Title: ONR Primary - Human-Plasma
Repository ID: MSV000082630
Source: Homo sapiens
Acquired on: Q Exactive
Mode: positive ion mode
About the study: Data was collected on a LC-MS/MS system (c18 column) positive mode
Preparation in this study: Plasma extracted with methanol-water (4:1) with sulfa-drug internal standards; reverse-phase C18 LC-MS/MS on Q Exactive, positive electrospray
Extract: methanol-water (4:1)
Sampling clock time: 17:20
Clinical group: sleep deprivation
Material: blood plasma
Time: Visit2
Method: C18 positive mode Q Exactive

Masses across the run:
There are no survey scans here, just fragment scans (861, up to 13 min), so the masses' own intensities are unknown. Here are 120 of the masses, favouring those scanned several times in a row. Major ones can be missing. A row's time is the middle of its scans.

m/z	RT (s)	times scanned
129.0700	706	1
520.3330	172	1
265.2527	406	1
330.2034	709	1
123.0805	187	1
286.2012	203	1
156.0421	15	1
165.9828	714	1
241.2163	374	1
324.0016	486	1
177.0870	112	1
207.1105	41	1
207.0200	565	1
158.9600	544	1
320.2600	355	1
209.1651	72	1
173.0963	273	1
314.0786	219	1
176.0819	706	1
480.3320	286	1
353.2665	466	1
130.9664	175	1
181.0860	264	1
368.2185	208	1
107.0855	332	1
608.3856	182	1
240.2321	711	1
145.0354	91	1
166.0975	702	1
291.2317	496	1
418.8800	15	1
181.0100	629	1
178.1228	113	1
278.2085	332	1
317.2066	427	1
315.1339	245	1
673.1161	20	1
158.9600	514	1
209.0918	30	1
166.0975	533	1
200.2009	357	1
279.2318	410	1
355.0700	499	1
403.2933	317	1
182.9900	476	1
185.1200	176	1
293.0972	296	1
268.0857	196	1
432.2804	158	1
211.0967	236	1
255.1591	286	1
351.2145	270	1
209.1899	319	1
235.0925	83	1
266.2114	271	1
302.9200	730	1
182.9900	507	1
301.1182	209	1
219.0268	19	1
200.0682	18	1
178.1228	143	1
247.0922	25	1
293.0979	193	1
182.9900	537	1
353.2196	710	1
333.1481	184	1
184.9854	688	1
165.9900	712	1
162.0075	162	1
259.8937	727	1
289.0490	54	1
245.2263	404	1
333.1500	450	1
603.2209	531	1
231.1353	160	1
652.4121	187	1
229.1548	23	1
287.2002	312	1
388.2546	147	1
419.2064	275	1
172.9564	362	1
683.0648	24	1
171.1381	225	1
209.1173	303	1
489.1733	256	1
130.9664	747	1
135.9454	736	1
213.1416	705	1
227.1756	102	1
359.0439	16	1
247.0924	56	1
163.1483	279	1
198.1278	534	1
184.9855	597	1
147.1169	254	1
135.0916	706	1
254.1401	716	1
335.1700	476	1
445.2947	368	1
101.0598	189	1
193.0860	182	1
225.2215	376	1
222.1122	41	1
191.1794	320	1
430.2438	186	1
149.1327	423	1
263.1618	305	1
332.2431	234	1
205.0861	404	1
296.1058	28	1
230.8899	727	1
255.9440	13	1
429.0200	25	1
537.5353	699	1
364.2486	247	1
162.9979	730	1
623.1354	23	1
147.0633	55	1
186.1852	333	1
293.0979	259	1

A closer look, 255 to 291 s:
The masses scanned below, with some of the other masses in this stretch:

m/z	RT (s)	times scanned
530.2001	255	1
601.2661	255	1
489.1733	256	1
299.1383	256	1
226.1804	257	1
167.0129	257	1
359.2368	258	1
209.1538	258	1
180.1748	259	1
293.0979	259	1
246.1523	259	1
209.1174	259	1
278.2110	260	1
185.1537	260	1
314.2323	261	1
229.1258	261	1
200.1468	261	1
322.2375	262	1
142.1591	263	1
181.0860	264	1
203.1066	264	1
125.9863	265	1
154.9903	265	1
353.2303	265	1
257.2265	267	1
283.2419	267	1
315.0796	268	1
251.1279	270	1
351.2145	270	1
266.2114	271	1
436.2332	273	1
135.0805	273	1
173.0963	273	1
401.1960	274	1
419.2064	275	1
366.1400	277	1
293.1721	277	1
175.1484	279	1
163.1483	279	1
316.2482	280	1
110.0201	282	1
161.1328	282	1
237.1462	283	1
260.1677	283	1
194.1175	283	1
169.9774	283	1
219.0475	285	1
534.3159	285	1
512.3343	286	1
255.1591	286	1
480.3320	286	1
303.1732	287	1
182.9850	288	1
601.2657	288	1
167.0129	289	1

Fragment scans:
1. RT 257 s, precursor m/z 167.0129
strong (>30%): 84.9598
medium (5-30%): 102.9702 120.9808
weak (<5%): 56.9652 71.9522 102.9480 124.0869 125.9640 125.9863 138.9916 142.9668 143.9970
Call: Reads as inorganic or metal-containing ion.

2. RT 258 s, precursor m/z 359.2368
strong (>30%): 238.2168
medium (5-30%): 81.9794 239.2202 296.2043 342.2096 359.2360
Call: Best ion formula, uncertain: C18H35N2O3S+. Class: Carboxylic acids and derivatives.
Assigned peaks:
238.2168 C15H28NO+
296.2043 C17H30NOS+ (loss of CH5NO2)
342.2096 C18H32NO3S+ (loss of NH3)
359.2360 C18H35N2O3S+ (precursor)

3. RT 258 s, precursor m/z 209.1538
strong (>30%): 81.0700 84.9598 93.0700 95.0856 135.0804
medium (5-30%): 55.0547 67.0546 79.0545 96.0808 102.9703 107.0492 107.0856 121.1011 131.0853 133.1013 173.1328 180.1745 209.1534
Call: The ion is C13H21O2+.
Assigned peaks:
55.0547 C4H7+
67.0546 C5H7+
79.0545 C6H7+
81.0700 C6H9+
93.0700 C7H9+
95.0856 C7H11+
107.0492 C7H7O+
107.0856 C8H11+
121.1011 C9H13+ (loss of C4H8O2)
131.0853 C10H11+
133.1013 C10H13+ (loss of C3H8O2)
135.0804 C9H11O+ (loss of C4H10O)
173.1328 C13H17+ (loss of 2 H2O)
209.1534 C13H21O2+ (precursor)

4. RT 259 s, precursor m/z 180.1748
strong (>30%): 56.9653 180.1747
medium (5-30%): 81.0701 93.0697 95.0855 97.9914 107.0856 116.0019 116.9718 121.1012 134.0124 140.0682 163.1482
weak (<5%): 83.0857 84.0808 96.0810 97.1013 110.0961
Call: The ion is C12H22N+. Another ion of the same compound would help confirm this. Much of the strong signal is not assigned to this ion.

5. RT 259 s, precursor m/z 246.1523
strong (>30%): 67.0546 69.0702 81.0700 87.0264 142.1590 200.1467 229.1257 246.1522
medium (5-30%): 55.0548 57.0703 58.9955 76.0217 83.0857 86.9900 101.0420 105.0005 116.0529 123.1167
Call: [M+H]+ of C12H23NO2S, probably 2-octyl-1,3-thiazolidine-4-carboxylic acid, CCCCCCCCC1NC(C(=O)O)CS1. Class: Carboxylic acids and derivatives.
Assigned peaks:
55.0548 C4H7+
57.0703 C4H9+ from *CCCC
58.9955 C2H3S+
67.0546 C5H7+
69.0702 C5H9+
76.0217 C2H6NS+
81.0700 C6H9+
83.0857 C6H11+
86.9900 C3H3OS+
87.0264 C4H7S+
101.0420 C5H9S+
105.0005 C3H5O2S+
116.0529 C5H10NS+
123.1167 C9H15+
142.1590 C9H20N+
200.1467 C11H22NS+ (loss of CH2O2)
229.1257 C12H21O2S+ (loss of NH3)
246.1522 C12H24NO2S+ (precursor)
Structure candidates for C12H23NO2S [M+H]+, most likely first:
2-octyl-1,3-thiazolidine-4-carboxylic acid, CCCCCCCCC1NC(C(=O)O)CS1 0.70
none of these 0.30

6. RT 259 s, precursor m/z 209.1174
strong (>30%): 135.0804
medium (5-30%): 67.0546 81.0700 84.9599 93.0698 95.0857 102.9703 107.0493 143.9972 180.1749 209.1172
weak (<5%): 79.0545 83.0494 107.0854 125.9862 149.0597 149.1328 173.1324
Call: The ion is C12H17O3+. A better scan would help confirm this.
Assigned peaks:
67.0546 C5H7+
79.0545 C6H7+
81.0700 C6H9+
93.0698 C7H9+
95.0857 C7H11+
107.0493 C7H7O+
135.0804 C9H11O+ (loss of C3H6O2)
209.1172 C12H17O3+ (precursor)

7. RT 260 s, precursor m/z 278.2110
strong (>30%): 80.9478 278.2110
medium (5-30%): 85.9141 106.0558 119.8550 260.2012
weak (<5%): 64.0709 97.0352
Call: Best ion formula, uncertain: C17H28NO2+. A better scan would help confirm this.

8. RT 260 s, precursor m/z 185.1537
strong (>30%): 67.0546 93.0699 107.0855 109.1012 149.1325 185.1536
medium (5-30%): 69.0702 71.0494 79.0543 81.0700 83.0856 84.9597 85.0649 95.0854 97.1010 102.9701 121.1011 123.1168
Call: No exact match. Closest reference: 3-hydroxy-4-decenoic acid, CCCCCC=CC(O)CC(=O)O ([M+H-H2O]+ 169.1223), shifted by +16.0313 (+CH4). Ion formula C11H21O2+. Treat the relationship as a lead only.
Assigned peaks:
67.0546 C5H7+
69.0702 C5H9+
71.0494 C4H7O+
79.0543 C6H7+
81.0700 C6H9+
83.0856 C6H11+
85.0649 C5H9O+
93.0699 C7H9+
95.0854 C7H11+ (loss of C4H10O2)
97.1010 C7H13+ (loss of C4H8O2)
107.0855 C8H11+
109.1012 C8H13+ (loss of C3H8O2)
121.1011 C9H13+
123.1168 C9H15+ (loss of C2H6O2)
149.1325 C11H17+ (loss of 2 H2O)
185.1536 C11H21O2+ (precursor)

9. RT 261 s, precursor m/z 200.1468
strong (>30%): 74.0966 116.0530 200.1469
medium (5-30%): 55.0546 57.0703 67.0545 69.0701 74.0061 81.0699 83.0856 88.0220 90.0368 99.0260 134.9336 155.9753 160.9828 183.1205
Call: The ion is C11H22NS+.
Assigned peaks:
55.0546 C4H7+
57.0703 C4H9+
67.0545 C5H7+
69.0701 C5H9+
74.0061 C2H4NS+
74.0966 C4H12N+
81.0699 C6H9+
83.0856 C6H11+
88.0220 C3H6NS+
90.0368 C3H8NS+
99.0260 C5H7S+
116.0530 C5H10NS+ (loss of C6H12)
183.1205 C11H19S+ (loss of NH3)
200.1469 C11H22NS+ (precursor)

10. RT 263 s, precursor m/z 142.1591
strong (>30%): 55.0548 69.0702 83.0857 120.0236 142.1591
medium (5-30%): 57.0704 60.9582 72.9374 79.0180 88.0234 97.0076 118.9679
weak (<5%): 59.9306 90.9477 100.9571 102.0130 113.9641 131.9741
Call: The ion is C9H20N+.
Assigned peaks:
55.0548 C4H7+ (loss of C5H13N)
57.0704 C4H9+ (loss of C5H11N)
69.0702 C5H9+ (loss of C4H11N)
83.0857 C6H11+ (loss of C3H9N)
142.1591 C9H20N+ (precursor)

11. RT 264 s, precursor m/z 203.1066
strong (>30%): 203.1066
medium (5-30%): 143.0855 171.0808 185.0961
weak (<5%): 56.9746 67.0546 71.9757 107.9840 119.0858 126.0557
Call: The ion is C13H15O2+.
Assigned peaks:
67.0546 C5H7+
119.0858 C9H11+ (loss of C4H4O2)
143.0855 C11H11+ (loss of C2H4O2)
171.0808 C12H11O+ (loss of CH4O)
185.0961 C13H13O+ (loss of H2O)
203.1066 C13H15O2+ (precursor)

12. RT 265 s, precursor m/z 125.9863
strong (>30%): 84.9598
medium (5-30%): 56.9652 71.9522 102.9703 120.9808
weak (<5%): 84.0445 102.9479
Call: Likely calcium adduct ion: CaC3H4NO2+.

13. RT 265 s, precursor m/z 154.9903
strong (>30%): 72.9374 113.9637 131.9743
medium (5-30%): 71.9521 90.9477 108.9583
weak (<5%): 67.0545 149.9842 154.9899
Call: Reads as inorganic or metal-containing ion.

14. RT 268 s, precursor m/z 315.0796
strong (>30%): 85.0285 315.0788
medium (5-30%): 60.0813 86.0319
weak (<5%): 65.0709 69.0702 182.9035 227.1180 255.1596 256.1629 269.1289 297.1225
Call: Best ion formula, uncertain: C16H15N2O3S+. A better scan would help confirm this.
Assigned peaks:
85.0285 C4H5O2+
315.0788 C16H15N2O3S+ (precursor)

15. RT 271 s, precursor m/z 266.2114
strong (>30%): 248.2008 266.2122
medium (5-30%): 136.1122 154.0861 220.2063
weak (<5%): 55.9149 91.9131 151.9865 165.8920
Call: The ion is C16H28NO2+.
Assigned peaks:
136.1122 C9H14N+
154.0861 C8H12NO2+
220.2063 C15H26N+ (loss of CH2O2)
248.2008 C16H26NO+ (loss of H2O)
266.2122 C16H28NO2+ (precursor)

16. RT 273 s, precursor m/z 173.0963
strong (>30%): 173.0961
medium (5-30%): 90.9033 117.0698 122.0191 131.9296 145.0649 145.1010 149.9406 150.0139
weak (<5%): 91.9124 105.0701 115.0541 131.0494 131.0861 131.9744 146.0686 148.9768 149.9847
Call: The ion is C12H13O+. A better scan would help confirm this.

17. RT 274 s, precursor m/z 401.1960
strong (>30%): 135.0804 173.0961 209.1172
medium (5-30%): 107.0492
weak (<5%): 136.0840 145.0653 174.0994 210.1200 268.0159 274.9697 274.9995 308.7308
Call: Best ion formula, uncertain: C23H29O6+. Class: Benzene and substituted derivatives.
Assigned peaks:
107.0492 C7H7O+
135.0804 C9H11O+
173.0961 C12H13O+
209.1172 C12H17O3+

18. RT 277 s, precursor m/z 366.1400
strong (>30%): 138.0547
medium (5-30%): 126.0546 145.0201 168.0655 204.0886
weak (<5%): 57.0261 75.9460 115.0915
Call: [M+H-H2O]+ of C14H25NO11; a weak lead is Gal.beta.1-4GlcNAc, CC(=O)NC1C(O)OC(CO)C(OC2OC(CO)C(O)C(O)C2O)C1O or something close to it. Class: Organooxygen compounds.
Assigned peaks:
126.0546 C6H8NO2+
138.0547 C7H8NO2+
168.0655 C8H10NO3+

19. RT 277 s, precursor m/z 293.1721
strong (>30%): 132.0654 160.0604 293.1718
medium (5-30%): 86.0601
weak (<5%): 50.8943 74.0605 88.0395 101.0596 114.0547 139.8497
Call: Fragments with one fitting formula: 160.0604 C6H10NO4+, 132.0654 C5H10NO3+, 86.0601 C4H8NO+.

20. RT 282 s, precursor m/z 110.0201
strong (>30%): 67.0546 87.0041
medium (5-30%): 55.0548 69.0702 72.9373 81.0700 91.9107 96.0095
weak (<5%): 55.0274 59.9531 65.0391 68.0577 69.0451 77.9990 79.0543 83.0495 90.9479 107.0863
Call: Reads as inorganic or metal-containing ion. A better scan would help confirm this.

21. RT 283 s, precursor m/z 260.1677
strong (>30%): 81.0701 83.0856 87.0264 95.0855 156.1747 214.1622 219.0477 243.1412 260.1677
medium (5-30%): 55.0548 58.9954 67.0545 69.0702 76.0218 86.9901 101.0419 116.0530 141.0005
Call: [M+H]+ of C13H25NO2S; best candidate, uncertain: 2-nonyl-1,3-thiazolidine-4-carboxylic acid, CCCCCCCCCC1NC(C(=O)O)CS1. Class: Carboxylic acids and derivatives.
Assigned peaks:
55.0548 C4H7+
58.9954 C2H3S+
67.0545 C5H7+
69.0702 C5H9+
76.0218 C2H6NS+
81.0701 C6H9+
83.0856 C6H11+
86.9901 C3H3OS+
87.0264 C4H7S+
95.0855 C7H11+
101.0419 C5H9S+
116.0530 C5H10NS+
156.1747 C10H22N+
214.1622 C12H24NS+ (loss of CH2O2)
243.1412 C13H23O2S+ (loss of NH3)
260.1677 C13H26NO2S+ (precursor)
Structure candidates for C13H25NO2S [M+H]+, most likely first:
2-nonyl-1,3-thiazolidine-4-carboxylic acid, CCCCCCCCCC1NC(C(=O)O)CS1 0.57
none of these 0.43

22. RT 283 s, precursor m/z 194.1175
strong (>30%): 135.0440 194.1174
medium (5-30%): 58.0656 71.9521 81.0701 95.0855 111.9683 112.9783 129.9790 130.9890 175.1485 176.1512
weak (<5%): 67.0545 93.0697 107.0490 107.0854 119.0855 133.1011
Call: Likely formula C11H16NO2 ([M]+, ion C11H16NO2+).
Assigned peaks:
58.0656 C3H8N+
67.0545 C5H7+
81.0701 C6H9+
93.0697 C7H9+
95.0855 C7H11+ (loss of C4H5NO2)
107.0490 C7H7O+ (loss of C4H9NO)
107.0854 C8H11+ (loss of C3H5NO2)
119.0855 C9H11+ (loss of C2H5NO2)
133.1011 C10H13+ (loss of CH3NO2)
135.0440 C8H7O2+ (loss of C3H9N)
194.1174 C11H16NO2+ (precursor)
Structure candidates for C11H16NO2 [M]+, most likely first:
(4-carboxyphenyl)methyl-trimethylazanium, C[N+](C)(C)Cc1ccc(C(=O)O)cc1 0.48
(3-carboxyphenyl)methyl-trimethylazanium, C[N+](C)(C)Cc1cccc(C(=O)O)c1 0.03
none of these 0.49

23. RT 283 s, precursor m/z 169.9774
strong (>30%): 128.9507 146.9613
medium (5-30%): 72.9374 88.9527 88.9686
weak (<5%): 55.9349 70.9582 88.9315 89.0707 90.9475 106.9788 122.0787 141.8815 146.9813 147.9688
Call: Reads as inorganic or metal-containing ion.

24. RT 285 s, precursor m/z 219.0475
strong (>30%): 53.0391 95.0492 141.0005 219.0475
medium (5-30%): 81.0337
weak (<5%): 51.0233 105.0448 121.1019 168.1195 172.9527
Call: [M+H]+ of C12H10O2S, probably Diphenylsulfone, O=S(=O)(c1ccccc1)c1ccccc1. Class: Benzene and substituted derivatives.
Assigned peaks:
53.0391 C4H5+
81.0337 C5H5O+
95.0492 C6H7O+
141.0005 C6H5O2S+ from *S(=O)(=O)c1ccccc1
219.0475 C12H11O2S+ (precursor)
Structure candidates for C12H10O2S [M+H]+, most likely first:
Diphenylsulfone, O=S(=O)(c1ccccc1)c1ccccc1 0.89
none of these 0.11

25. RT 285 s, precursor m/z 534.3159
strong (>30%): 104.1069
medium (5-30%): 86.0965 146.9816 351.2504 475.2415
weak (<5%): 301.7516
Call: A weak lead: LPC 16:0;O, C24H50NO8P, [M+Na]+.
Assigned peaks:
86.0965 C5H12N+
104.1069 C5H14NO+
146.9816 C2H5NaO4P+
351.2504 C19H36NaO4+
475.2415 C21H41NaO8P+ (loss of C3H9N)

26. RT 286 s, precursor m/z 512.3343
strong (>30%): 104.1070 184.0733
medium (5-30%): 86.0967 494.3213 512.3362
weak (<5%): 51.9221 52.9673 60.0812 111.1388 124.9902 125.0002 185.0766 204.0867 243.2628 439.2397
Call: Appears at about the same time as scan 25, and together they fit one molecule, C24H50NO8P, as [M+Na]+ there and [M+H]+ here. A weak lead: LPC 16:0;O, C24H50NO8P, [M+H]+.
Assigned peaks:
86.0967 C5H12N+
104.1070 C5H14NO+
125.0002 C2H6O4P+
184.0733 C5H15NO4P+
512.3362 C24H51NO8P+ (precursor)

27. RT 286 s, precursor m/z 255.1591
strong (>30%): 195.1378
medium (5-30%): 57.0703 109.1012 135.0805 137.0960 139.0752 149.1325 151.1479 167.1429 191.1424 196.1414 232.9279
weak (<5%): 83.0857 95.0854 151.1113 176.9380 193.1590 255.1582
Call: Likely formula C14H22O4 ([M+H]+, ion C14H23O4+).
Assigned peaks:
57.0703 C4H9+
109.1012 C8H13+
135.0805 C9H11O+
137.0960 C9H13O+
139.0752 C8H11O2+
149.1325 C11H17+
151.1479 C11H19+
167.1429 C11H19O+ (loss of C3H4O3)
191.1424 C13H19O+ (loss of CH2O2 + H2O)
195.1378 C12H19O2+ (loss of C2H4O2)
255.1582 C14H23O4+ (precursor)

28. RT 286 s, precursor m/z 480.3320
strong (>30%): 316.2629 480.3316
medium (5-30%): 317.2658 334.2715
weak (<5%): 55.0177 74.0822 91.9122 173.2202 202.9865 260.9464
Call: The ion is C27H46NO6+. A better scan would help confirm this.
Assigned peaks:
55.0177 C3H3O+
316.2629 C21H34NO+
480.3316 C27H46NO6+ (precursor)

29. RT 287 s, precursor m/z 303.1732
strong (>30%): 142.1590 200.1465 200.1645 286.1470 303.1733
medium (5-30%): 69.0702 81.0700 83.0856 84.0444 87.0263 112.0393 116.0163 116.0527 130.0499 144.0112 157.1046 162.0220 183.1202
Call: [M+H]+ of C14H26N2O3S; probably 2-[(2-octyl-1,3-thiazolidine-4-carbonyl)amino]acetic acid, CCCCCCCCC1NC(C(=O)NCC(=O)O)CS1 or a near isomer. Class: Carboxylic acids and derivatives.
Assigned peaks:
69.0702 C5H9+
81.0700 C6H9+
83.0856 C6H11+
84.0444 C4H6NO+
87.0263 C4H7S+
112.0393 C5H6NO2+
116.0163 C4H6NOS+
116.0527 C5H10NS+
130.0499 C5H8NO3+
142.1590 C9H20N+
144.0112 C5H6NO2S+
157.1046 C9H17S+
162.0220 C5H8NO3S+
183.1202 C11H19S+
200.1465 C11H22NS+
200.1645 C11H22NO2+
286.1470 C14H24NO3S+ (loss of NH3)
303.1733 C14H27N2O3S+ (precursor)

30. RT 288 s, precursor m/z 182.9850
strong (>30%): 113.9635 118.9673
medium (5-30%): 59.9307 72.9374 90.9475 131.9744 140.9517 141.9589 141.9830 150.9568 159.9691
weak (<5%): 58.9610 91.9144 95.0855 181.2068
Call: Reads as inorganic or metal-containing ion.

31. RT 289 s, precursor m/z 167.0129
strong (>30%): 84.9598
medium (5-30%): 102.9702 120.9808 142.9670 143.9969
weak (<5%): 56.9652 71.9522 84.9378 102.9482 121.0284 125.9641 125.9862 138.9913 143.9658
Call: Reads as inorganic or metal-containing ion.

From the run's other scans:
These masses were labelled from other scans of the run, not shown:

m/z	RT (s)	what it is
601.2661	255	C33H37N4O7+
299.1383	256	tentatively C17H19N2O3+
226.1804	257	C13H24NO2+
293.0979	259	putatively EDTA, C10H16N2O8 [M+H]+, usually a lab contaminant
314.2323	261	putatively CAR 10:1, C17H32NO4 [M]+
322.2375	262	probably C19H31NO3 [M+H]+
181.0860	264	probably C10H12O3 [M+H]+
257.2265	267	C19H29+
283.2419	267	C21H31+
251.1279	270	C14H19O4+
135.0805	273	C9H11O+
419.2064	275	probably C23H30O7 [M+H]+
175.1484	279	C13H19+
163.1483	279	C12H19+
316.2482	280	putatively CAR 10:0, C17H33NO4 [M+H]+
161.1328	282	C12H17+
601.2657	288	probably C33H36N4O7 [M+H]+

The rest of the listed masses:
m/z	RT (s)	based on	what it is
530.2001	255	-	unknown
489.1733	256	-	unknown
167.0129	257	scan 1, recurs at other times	probably an inorganic or metal-containing ion (perhaps background, or a peak's tail)
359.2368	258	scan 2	tentatively C18H35N2O3S+
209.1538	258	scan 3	C13H21O2+
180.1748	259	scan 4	probably C12H22N+ (the spectrum may be mixed)
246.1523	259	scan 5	likely 2-octyl-1,3-thiazolidine-4-carboxylic acid, C12H23NO2S [M+H]+
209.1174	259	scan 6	probably C12H17O3+
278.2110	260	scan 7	tentatively C17H28NO2+
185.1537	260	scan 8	C11H21O2+
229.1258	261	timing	probably [M+H-NH3]+ of the molecule that gives 246.1523 (likely 2-octyl-1,3-thiazolidine-4-carboxylic acid)
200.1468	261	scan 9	C11H22NS+
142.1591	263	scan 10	C9H20N+
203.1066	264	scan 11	C13H15O2+
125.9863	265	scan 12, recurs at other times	probably a calcium adduct ion (perhaps background, or a peak's tail)
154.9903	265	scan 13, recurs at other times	probably an inorganic or metal-containing ion (perhaps background, or a peak's tail)
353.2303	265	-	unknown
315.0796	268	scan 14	tentatively C16H15N2O3S+
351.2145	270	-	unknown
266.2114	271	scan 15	C16H28NO2+
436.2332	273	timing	probably [M+NH4]+ of the molecule that gives 419.2064 (C23H30O7)
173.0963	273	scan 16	probably C12H13O+
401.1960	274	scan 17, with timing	probably [M+H-H2O]+ of the molecule that gives 419.2064 (C23H30O7)
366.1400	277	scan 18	tentatively Gal.beta.1-4GlcNAc or an isomer, C14H25NO11 [M+H-H2O]+
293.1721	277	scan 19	unknown
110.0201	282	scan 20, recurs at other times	probably an inorganic or metal-containing ion (perhaps background, or a peak's tail)
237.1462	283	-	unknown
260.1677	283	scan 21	tentatively 2-nonyl-1,3-thiazolidine-4-carboxylic acid, C13H25NO2S [M+H]+
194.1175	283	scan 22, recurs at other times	probably C11H16NO2 [M]+ (perhaps background, or a peak's tail)
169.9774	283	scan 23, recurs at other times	probably an inorganic or metal-containing ion (perhaps background, or a peak's tail)
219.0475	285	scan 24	likely Diphenylsulfone, C12H10O2S [M+H]+, usually a lab contaminant
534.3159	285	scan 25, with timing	probably [M+Na]+ of the molecule that gives 512.3343 (tentatively LPC 16:0;O)
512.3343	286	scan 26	tentatively LPC 16:0;O, C24H50NO8P [M+H]+
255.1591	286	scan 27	probably C14H22O4 [M+H]+
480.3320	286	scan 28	probably C27H46NO6+
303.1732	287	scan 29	likely 2-[(2-octyl-1,3-thiazolidine-4-carbonyl)amino]acetic acid or an isomer, C14H26N2O3S [M+H]+
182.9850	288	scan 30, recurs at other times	probably an inorganic or metal-containing ion (perhaps background, or a peak's tail)
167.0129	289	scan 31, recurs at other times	probably an inorganic or metal-containing ion (perhaps background, or a peak's tail)

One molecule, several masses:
- At 259 s, 2 masses probably come from one molecule, likely 2-octyl-1,3-thiazolidine-4-carboxylic acid (C12H23NO2S): 246.1523 [M+H]+ and 229.1258 [M+H-NH3]+.
- At 275 s, 3 masses probably come from one molecule, C23H30O7: 419.2064 [M+H]+, 436.2332 [M+NH4]+ and 401.1960 [M+H-H2O]+.
- At 286 s, 2 masses probably come from one molecule, tentatively LPC 16:0;O (C24H50NO8P): 512.3343 [M+H]+ and 534.3159 [M+Na]+.